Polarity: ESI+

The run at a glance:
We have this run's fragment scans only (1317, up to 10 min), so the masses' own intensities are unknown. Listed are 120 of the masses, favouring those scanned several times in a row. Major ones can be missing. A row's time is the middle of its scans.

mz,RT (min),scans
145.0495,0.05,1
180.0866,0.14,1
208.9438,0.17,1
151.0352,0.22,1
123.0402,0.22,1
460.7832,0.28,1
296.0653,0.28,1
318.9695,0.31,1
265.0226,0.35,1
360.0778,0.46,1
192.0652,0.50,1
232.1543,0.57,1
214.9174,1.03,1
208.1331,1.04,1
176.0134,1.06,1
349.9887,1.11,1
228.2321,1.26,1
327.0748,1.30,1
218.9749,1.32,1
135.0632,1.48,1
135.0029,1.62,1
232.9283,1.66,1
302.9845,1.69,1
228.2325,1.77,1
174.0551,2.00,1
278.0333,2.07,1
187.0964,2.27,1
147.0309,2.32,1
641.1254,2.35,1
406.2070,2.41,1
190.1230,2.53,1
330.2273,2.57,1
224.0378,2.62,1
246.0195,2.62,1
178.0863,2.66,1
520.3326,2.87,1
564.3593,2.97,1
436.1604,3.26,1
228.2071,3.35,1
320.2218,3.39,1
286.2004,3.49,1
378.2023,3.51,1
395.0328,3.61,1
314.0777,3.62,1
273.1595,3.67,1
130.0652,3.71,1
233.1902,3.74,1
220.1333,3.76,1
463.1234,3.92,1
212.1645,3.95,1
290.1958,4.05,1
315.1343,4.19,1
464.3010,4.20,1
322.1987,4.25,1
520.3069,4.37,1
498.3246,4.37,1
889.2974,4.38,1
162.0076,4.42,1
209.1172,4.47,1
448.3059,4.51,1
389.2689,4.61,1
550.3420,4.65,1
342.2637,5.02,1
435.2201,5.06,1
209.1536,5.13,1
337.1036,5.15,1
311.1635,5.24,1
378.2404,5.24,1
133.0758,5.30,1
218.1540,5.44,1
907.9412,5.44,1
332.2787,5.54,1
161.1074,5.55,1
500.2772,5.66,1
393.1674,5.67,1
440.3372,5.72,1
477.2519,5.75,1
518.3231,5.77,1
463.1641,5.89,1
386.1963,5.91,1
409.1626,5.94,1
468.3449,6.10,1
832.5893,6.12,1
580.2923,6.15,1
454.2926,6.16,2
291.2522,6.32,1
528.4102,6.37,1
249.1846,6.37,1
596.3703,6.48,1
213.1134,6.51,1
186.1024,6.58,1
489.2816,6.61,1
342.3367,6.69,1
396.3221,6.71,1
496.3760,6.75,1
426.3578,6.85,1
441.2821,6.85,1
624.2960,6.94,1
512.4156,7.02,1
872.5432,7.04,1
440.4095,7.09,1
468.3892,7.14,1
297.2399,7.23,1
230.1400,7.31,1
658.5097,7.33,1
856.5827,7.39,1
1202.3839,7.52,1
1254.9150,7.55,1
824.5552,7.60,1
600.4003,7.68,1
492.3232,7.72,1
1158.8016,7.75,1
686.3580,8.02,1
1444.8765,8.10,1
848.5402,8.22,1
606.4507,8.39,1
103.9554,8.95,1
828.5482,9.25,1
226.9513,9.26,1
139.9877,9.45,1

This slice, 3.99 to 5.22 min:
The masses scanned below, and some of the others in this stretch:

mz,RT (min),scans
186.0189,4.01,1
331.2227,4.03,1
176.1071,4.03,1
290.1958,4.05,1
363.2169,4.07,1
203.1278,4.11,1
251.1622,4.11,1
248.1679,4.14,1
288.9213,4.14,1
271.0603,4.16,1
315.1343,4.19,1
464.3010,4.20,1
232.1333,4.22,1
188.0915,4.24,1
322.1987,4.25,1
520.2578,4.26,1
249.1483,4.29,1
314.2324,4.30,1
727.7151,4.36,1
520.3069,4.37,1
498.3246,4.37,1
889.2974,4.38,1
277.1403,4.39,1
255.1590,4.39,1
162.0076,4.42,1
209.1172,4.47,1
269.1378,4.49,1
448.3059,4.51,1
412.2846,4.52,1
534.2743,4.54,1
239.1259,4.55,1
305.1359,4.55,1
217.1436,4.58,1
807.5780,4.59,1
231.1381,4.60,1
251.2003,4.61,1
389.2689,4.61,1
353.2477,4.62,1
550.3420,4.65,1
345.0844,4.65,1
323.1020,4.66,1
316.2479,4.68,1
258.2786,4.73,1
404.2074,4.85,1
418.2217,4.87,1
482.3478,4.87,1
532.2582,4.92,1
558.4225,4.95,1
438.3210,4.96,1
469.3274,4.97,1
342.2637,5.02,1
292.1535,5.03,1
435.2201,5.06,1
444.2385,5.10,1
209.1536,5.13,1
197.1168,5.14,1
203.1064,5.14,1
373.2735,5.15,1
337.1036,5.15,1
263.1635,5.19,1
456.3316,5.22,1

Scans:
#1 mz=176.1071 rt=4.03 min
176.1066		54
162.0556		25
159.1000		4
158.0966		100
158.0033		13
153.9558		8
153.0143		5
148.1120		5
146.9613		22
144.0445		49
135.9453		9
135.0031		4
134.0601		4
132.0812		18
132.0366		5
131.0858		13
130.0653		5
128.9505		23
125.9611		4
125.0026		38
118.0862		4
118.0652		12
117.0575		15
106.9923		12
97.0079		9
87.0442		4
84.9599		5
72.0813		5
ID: Composition C11H14NO+; not identified further.

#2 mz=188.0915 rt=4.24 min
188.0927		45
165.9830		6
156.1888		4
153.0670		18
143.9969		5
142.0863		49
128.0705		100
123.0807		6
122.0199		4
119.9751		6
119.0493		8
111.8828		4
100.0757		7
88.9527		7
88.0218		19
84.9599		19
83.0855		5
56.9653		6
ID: Likely formula C8H13NO4 ([M+H]+, ion C8H14NO4+). Likely class: Carboxylic acids and derivatives.
Fragment ions: 83.0855: C6H11+; 100.0757: C5H10NO+ (C3H4O3 lost); 128.0705: C6H10NO2+ (C2H4O2 lost); 142.0863: C7H12NO2+ (CH2O2 lost); 188.0927: C8H14NO4+ precursor

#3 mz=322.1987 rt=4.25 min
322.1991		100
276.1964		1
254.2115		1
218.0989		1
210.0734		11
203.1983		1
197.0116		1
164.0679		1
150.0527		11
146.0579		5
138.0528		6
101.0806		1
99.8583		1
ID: Likely formula C16H29NO4 ([M+Na]+, ion C16H29NNaO4+). Likely class: Carboxylic acids and derivatives.
Fragment ions: 138.0528: C5H9NNaO2+; 146.0579: C7H9NNaO+; 150.0527: C6H9NNaO2+; 164.0679: C7H11NNaO2+; 210.0734: C8H13NNaO4+; 254.2115: C15H28NO2+ (CHNaO2 lost); 322.1991: C16H29NNaO4+ precursor
Structure candidates for C16H29NO4 [M+Na]+, most likely first: 0.10 CCCCCCCCOC(=O)CCN1CCCC1C(=O)O (in silico); 0.90 not listed

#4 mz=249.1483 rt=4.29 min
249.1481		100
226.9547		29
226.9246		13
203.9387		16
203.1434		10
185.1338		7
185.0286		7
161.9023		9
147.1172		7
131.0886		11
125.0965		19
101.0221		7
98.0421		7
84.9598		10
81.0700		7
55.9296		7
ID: Best ion formula, uncertain: C15H21O3+.

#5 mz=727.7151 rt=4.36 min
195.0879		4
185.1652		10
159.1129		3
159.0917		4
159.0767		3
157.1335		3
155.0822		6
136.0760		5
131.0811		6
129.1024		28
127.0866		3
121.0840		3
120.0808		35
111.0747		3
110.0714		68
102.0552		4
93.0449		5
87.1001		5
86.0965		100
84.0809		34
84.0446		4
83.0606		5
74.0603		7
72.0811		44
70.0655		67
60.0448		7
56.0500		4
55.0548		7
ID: Low-mass fragments fit 155.0822 C7H11N2O2+, 136.0760 C8H10NO+, 131.0811 C5H11N2O2+, 129.1024 C6H13N2O+, 120.0808 C8H10N+, 110.0714 C5H8N3+, 86.0965 C5H12N+, 84.0809 C5H10N+, 83.0606 C4H7N2+, 74.0603 C3H8NO+, 72.0811 C4H10N+, 70.0655 C4H8N+, 60.0448 C2H6NO+, 55.0548 C4H7+.

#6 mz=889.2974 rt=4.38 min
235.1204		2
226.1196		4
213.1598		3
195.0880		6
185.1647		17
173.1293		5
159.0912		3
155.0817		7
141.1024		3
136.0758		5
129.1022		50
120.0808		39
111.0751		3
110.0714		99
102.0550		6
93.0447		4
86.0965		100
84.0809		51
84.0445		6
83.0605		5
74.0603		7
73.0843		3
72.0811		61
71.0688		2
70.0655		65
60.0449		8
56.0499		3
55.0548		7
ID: Low-mass fragments fit 155.0817 C7H11N2O2+, 136.0758 C8H10NO+, 129.1022 C6H13N2O+, 120.0808 C8H10N+, 110.0714 C5H8N3+, 102.0550 C4H8NO2+, 86.0965 C5H12N+, 84.0809 C5H10N+, 84.0445 C4H6NO+, 74.0603 C3H8NO+, 72.0811 C4H10N+, 70.0655 C4H8N+, 60.0449 C2H6NO+, 55.0548 C4H7+.

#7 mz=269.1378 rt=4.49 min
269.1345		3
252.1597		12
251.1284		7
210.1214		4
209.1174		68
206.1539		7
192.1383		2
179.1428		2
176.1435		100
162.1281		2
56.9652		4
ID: Composition C14H21O5+; not identified further. This scan alone may not settle the call. Much of the strong signal is not assigned to this ion.

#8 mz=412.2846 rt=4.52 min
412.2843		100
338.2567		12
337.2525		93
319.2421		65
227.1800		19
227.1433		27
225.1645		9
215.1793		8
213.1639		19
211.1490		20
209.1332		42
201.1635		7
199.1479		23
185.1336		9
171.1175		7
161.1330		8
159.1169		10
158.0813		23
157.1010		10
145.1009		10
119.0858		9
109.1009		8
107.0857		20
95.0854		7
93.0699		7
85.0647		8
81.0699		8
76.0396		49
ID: Composition C26H38NO3+; not identified further. Likely class: Steroids and steroid derivatives.
Fragment ions: 76.0396: C2H6NO2+; 81.0699: C6H9+; 85.0647: C5H9O+; 93.0699: C7H9+; 95.0854: C7H11+; 107.0857: C8H11+; 109.1009: C8H13+; 119.0858: C9H11+; 145.1009: C11H13+; 157.1010: C12H13+; 158.0813: C7H12NO3+; 159.1169: C12H15+; 161.1330: C12H17+; 171.1175: C13H15+; 199.1479: C15H19+; 201.1635: C15H21+; 209.1332: C16H17+; 211.1490: C16H19+; 213.1639: C16H21+; 215.1793: C16H23+; 225.1645: C17H21+; 227.1433: C16H19O+; 227.1800: C17H23+; 319.2421: C24H31+ (C2H7NO3 lost); 337.2525: C24H33O+ (C2H5NO2 lost); 412.2843: C26H38NO3+ precursor

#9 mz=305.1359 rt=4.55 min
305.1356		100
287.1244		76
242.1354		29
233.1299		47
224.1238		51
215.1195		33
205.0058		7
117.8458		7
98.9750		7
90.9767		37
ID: Best ion formula, uncertain: C15H22NaO5+. This ion alone may not settle the call.

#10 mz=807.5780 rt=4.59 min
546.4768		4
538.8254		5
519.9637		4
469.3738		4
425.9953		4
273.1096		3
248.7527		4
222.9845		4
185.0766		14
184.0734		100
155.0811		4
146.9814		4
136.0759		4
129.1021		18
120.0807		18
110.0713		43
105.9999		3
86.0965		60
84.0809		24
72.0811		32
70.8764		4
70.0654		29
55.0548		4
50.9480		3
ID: Low-mass fragments fit 129.1021 C6H13N2O+, 120.0807 C8H10N+, 110.0713 C5H8N3+, 86.0965 C5H12N+, 84.0809 C5H10N+, 72.0811 C4H10N+, 70.0654 C4H8N+.

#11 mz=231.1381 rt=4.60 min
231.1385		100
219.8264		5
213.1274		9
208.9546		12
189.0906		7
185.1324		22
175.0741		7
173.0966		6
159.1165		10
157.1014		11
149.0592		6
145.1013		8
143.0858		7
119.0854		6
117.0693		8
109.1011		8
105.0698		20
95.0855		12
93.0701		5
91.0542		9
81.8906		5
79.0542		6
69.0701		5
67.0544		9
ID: Composition C15H19O2+; not identified further. Likely class: Prenol lipids.
Fragment ions: 67.0544: C5H7+; 69.0701: C5H9+; 79.0542: C6H7+; 91.0542: C7H7+; 93.0701: C7H9+; 95.0855: C7H11+; 105.0698: C8H9+; 109.1011: C8H13+; 117.0693: C9H9+; 119.0854: C9H11+; 143.0858: C11H11+ (C4H8O2 lost); 145.1013: C11H13+ (C4H6O2 lost); 149.0592: C9H9O2+ (C6H10 lost); 157.1014: C12H13+ (C3H6O2 lost); 159.1165: C12H15+ (C3H4O2 lost); 173.0966: C12H13O+ (C3H6O lost); 185.1324: C14H17+ (CH2O2 lost); 189.0906: C12H13O2+ (C3H6 lost); 213.1274: C15H17O+ (H2O lost); 231.1385: C15H19O2+ precursor
Structure candidates, most likely first: 0.24 Atractylenolide III, C=C1CCCC2(C)CC3(O)OC(=O)C(C)=C3CC12 as [M+H-H2O]+; 0.08 Atractylenolide I, C=C1CCCC2(C)C=C3OC(=O)C(C)=C3CC12 as [M+H]+; 0.03 C=C1CCCC2(C)C1CC1=C(C)C(=O)OC1C2O as [M+H-H2O]+; 0.65 not listed

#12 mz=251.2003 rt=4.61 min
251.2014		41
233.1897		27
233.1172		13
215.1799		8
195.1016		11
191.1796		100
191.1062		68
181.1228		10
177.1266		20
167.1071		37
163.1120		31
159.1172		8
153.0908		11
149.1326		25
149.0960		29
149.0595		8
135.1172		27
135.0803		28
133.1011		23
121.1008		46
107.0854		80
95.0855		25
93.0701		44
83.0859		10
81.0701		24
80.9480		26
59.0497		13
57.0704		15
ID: Likely formula C16H26O2 ([M+H]+, ion C16H27O2+).
Fragment ions: 57.0704: C4H9+; 59.0497: C3H7O+; 81.0701: C6H9+; 83.0859: C6H11+; 93.0701: C7H9+; 95.0855: C7H11+; 107.0854: C8H11+; 121.1008: C9H13+; 133.1011: C10H13+; 135.0803: C9H11O+; 135.1172: C10H15+; 149.0960: C10H13O+; 149.1326: C11H17+; 153.0908: C9H13O2+ (C7H14 lost); 163.1120: C11H15O+ (C5H12O lost); 167.1071: C10H15O2+ (C6H12 lost); 177.1266: C12H17O+ (C4H10O lost); 181.1228: C11H17O2+ (C5H10 lost); 191.1796: C14H23+ (C2H4O2 lost); 215.1799: C16H23+ (2 H2O lost); 233.1897: C16H25O+ (H2O lost); 251.2014: C16H27O2+ precursor
Structure candidates for C16H26O2 [M+H]+, most likely first: 0.11 Sclareolide, CC1(C)CCCC2(C)C1CCC1(C)OC(=O)CC12; 0.04 CC1CCC2=C(CCCC2(C)C)C1(C)CC(=O)O; 0.03 CC(C)C1(C(C)C)CC2CC1CC21COC(=O)C1; 0.82 not listed

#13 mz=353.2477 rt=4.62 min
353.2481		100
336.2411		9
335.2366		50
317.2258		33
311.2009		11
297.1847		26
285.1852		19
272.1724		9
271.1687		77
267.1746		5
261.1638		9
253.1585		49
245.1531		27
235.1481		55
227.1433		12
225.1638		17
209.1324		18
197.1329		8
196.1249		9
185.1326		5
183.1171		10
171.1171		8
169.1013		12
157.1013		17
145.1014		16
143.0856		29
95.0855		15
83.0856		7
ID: Composition C24H33O2+; not identified further.
Fragment ions: 83.0856: C6H11+; 95.0855: C7H11+; 143.0856: C11H11+; 145.1014: C11H13+; 157.1013: C12H13+; 169.1013: C13H13+; 171.1171: C13H15+; 183.1171: C14H15+; 185.1326: C14H17+; 196.1249: C15H16+•; 197.1329: C15H17+; 209.1324: C16H17+; 225.1638: C17H21+; 227.1433: C16H19O+; 235.1481: C18H19+; 245.1531: C16H21O2+; 253.1585: C18H21O+; 267.1746: C19H23O+ (C5H10O lost); 271.1687: C18H23O2+ (C6H10 lost); 285.1852: C19H25O2+ (C5H8 lost); 297.1847: C20H25O2+ (C4H8 lost); 311.2009: C21H27O2+ (C3H6 lost); 317.2258: C24H29+ (2 H2O lost); 335.2366: C24H31O+ (H2O lost); 353.2481: C24H33O2+ precursor

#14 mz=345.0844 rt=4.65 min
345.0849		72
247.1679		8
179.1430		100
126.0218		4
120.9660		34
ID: Composition C18H14N2NaO4+; not identified further. This ion alone may not settle the call. Much of the strong signal is not assigned to this ion.

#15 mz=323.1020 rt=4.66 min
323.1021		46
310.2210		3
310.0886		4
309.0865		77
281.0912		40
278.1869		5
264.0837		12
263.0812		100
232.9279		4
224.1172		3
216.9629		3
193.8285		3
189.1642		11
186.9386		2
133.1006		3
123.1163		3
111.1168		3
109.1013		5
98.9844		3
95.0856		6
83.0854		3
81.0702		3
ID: Tentatively COC(=O)c1cc2c([nH]c3ccccc32)c(-c2ccc(CO)o2)n1 (C18H14N2O4, [M+H]+).
Fragment ions: 263.0812: C16H11N2O2+ (C2H4O2 lost); 281.0912: C16H13N2O3+ (C2H2O lost); 309.0865: C17H13N2O4+ (CH2 lost); 323.1021: C18H15N2O4+ precursor
Structure candidates for C18H14N2O4 [M+H]+, most likely first: 0.61 COC(=O)c1cc2c([nH]c3ccccc32)c(-c2ccc(CO)o2)n1; 0.39 not listed

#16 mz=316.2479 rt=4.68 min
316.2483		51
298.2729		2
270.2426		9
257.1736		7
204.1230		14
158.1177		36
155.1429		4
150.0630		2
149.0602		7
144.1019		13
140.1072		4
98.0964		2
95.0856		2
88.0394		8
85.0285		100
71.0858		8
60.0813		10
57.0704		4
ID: acylcarnitine; CAR 10:0; C17H33NO4; [M+H]+.
Fragment ions: 57.0704: C4H9+; 60.0813: C3H10N+; 71.0858: C5H11+; 85.0285: C4H5O2+; 88.0394: C3H6NO2+; 144.1019: C7H14NO2+; 149.0602: C9H9O2+; 155.1429: C10H19O+; 158.1177: C8H16NO2+; 204.1230: C9H18NO4+; 270.2426: C16H32NO2+ (CH2O2 lost); 316.2483: C17H34NO4+ precursor

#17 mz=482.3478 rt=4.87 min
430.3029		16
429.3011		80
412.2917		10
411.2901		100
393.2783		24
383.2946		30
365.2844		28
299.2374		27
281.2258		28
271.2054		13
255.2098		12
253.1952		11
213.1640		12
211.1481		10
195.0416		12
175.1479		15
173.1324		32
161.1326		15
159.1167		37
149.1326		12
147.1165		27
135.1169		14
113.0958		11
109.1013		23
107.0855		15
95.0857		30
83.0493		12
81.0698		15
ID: Likely formula C27H44O6 ([M+NH4]+, ion C27H48NO6+). Likely class: Steroids and steroid derivatives.
Fragment ions: 81.0698: C6H9+; 83.0493: C5H7O+; 95.0857: C7H11+; 107.0855: C8H11+; 109.1013: C8H13+; 113.0958: C7H13O+; 135.1169: C10H15+; 147.1165: C11H15+; 149.1326: C11H17+; 159.1167: C12H15+; 161.1326: C12H17+; 173.1324: C13H17+; 175.1479: C13H19+; 211.1481: C16H19+; 213.1640: C16H21+; 253.1952: C19H25+; 255.2098: C19H27+; 365.2844: C26H37O+; 383.2946: C26H39O2+; 393.2783: C27H37O2+; 411.2901: C27H39O3+; 429.3011: C27H41O4+ (2 H2O + NH3 lost)

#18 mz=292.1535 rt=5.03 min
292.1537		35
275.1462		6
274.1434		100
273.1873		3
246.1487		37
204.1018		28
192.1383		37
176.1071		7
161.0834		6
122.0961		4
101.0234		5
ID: Likely formula C16H21NO4 ([M+H]+, ion C16H22NO4+).
Fragment ions: 101.0234: C4H5O3+; 176.1071: C11H14NO+; 192.1383: C12H18NO+; 204.1018: C12H14NO2+ (C4H8O2 lost); 246.1487: C15H20NO2+ (CH2O2 lost); 274.1434: C16H20NO3+ (H2O lost); 292.1537: C16H22NO4+ precursor

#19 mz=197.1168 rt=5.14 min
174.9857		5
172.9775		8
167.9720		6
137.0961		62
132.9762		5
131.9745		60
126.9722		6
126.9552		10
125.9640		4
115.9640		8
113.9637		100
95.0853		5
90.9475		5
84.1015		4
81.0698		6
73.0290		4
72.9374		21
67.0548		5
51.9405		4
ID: Best ion formula, uncertain: C11H17O3+. Much of the strong signal is not assigned to this ion.

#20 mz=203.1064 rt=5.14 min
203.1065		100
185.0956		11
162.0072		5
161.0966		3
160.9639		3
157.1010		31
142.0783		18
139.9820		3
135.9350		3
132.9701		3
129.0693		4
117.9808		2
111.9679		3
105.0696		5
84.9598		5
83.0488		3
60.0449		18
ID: Composition C13H15O2+; not identified further.
Fragment ions: 83.0488: C5H7O+; 105.0696: C8H9+ (C5H6O2 lost); 129.0693: C10H9+ (C3H6O2 lost); 142.0783: C11H10+•; 157.1010: C12H13+ (CH2O2 lost); 161.0966: C11H13O+ (C2H2O lost); 185.0956: C13H13O+ (H2O lost); 203.1065: C13H15O2+ precursor
Structure candidates for C13H14O2 [M+H]+, most likely first: 0.05 Incrustoporin, CCC1C=C(c2ccc(C)cc2)C(=O)O1; 0.05 CC1=C(C)C(c2ccc(C)cc2)OC1=O (in silico); 0.90 not listed

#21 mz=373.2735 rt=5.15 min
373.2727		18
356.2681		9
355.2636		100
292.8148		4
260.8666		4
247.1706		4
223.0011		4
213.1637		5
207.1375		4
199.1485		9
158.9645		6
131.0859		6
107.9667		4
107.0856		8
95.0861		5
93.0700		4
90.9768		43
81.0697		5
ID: Likely formula C24H36O3 ([M+H]+, ion C24H37O3+). Likely class: Steroids and steroid derivatives.
Fragment ions: 81.0697: C6H9+; 93.0700: C7H9+; 95.0861: C7H11+; 107.0856: C8H11+; 131.0859: C10H11+; 199.1485: C15H19+; 207.1375: C13H19O2+; 213.1637: C16H21+; 355.2636: C24H35O2+ (H2O lost); 373.2727: C24H37O3+ precursor

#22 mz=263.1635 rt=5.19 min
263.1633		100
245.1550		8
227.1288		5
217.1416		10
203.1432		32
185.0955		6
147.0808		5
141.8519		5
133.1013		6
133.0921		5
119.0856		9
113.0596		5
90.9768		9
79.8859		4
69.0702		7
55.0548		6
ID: Composition C16H23O3+; not identified further.
Fragment ions: 55.0548: C4H7+; 69.0702: C5H9+; 113.0596: C6H9O2+; 119.0856: C9H11+; 133.1013: C10H13+; 147.0808: C10H11O+; 185.0955: C13H13O+; 203.1432: C14H19O+ (C2H4O2 lost); 263.1633: C16H23O3+ precursor

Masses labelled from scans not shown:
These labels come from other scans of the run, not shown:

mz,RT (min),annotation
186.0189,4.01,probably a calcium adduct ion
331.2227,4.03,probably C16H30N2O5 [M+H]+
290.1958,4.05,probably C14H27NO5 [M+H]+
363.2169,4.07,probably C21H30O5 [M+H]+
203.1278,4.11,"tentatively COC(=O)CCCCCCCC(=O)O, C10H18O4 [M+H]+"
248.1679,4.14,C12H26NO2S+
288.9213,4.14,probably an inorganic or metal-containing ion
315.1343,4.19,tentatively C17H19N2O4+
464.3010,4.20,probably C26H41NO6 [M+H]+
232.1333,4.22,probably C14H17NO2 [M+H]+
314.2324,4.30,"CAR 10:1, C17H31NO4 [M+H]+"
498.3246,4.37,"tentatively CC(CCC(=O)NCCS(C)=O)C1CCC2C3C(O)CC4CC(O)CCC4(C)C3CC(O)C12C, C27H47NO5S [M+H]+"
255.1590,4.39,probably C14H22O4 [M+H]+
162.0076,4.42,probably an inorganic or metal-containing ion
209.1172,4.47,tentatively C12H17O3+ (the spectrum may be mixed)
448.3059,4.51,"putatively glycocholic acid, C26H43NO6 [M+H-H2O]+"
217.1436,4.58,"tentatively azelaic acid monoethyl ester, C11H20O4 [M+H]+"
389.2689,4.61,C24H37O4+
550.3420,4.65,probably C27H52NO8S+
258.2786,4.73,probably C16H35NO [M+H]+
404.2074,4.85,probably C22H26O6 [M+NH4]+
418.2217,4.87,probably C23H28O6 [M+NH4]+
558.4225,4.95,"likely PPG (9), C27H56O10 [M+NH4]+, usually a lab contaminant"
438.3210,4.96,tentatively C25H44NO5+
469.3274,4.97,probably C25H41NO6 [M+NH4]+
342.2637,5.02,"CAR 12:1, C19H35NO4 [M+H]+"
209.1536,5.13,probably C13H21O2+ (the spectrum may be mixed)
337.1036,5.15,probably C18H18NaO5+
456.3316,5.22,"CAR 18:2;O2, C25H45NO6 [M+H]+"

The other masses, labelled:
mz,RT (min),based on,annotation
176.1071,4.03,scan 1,probably C11H14NO+
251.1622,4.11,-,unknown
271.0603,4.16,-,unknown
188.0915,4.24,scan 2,probably C8H13NO4 [M+H]+
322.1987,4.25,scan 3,probably C16H29NO4 [M+Na]+
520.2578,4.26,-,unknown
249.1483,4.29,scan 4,tentatively C15H21O3+
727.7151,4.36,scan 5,unknown
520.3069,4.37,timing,probably [M+Na]+ of the molecule that gives 498.3246 (C27H47NO5S)
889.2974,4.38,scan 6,unknown
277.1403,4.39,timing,probably [M+Na]+ of the molecule that gives 255.1590 (C14H22O4)
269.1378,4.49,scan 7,probably C14H21O5+ (the spectrum may be mixed)
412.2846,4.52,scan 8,C26H38NO3+
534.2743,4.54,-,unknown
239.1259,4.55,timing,probably [M+Na]+ of the molecule that gives 217.1436 (tentatively azelaic acid monoethyl ester)
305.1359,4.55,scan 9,tentatively C15H22NaO5+
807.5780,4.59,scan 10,unknown
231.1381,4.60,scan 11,C15H19O2+
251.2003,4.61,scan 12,probably C16H26O2 [M+H]+
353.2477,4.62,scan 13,C24H33O2+
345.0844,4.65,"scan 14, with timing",probably [M+Na]+ of the molecule that gives 323.1020 (C18H14N2O4)
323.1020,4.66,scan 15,"tentatively COC(=O)c1cc2c([nH]c3ccccc32)c(-c2ccc(CO)o2)n1, C18H14N2O4 [M+H]+"
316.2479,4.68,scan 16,"CAR 10:0, C17H33NO4 [M+H]+"
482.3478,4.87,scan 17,probably C27H44O6 [M+NH4]+
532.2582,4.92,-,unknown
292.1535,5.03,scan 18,probably C16H21NO4 [M+H]+
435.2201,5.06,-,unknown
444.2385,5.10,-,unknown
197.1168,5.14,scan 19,tentatively C11H17O3+ (the spectrum may be mixed)
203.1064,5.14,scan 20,C13H15O2+
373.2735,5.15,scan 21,probably C24H36O3 [M+H]+
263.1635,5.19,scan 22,C16H23O3+

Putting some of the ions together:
- At 4.37 min, 2 masses probably come from one molecule, tentatively CC(CCC(=O)NCCS(C)=O)C1CCC2C3C(O)CC4CC(O)CCC4(C)C3CC(O)C12C (C27H47NO5S): 498.3246 [M+H]+ and 520.3069 [M+Na]+.
- At 4.39 min, 2 masses probably come from one molecule, C14H22O4: 255.1590 [M+H]+ and 277.1403 [M+Na]+.
- At 4.58 min, 2 masses probably come from one molecule, tentatively azelaic acid monoethyl ester (C11H20O4): 217.1436 [M+H]+ and 239.1259 [M+Na]+.
- At 4.66 min, 2 masses probably come from one molecule, tentatively COC(=O)c1cc2c([nH]c3ccccc32)c(-c2ccc(CO)o2)n1 (C18H14N2O4): 323.1020 [M+H]+ and 345.0844 [M+Na]+.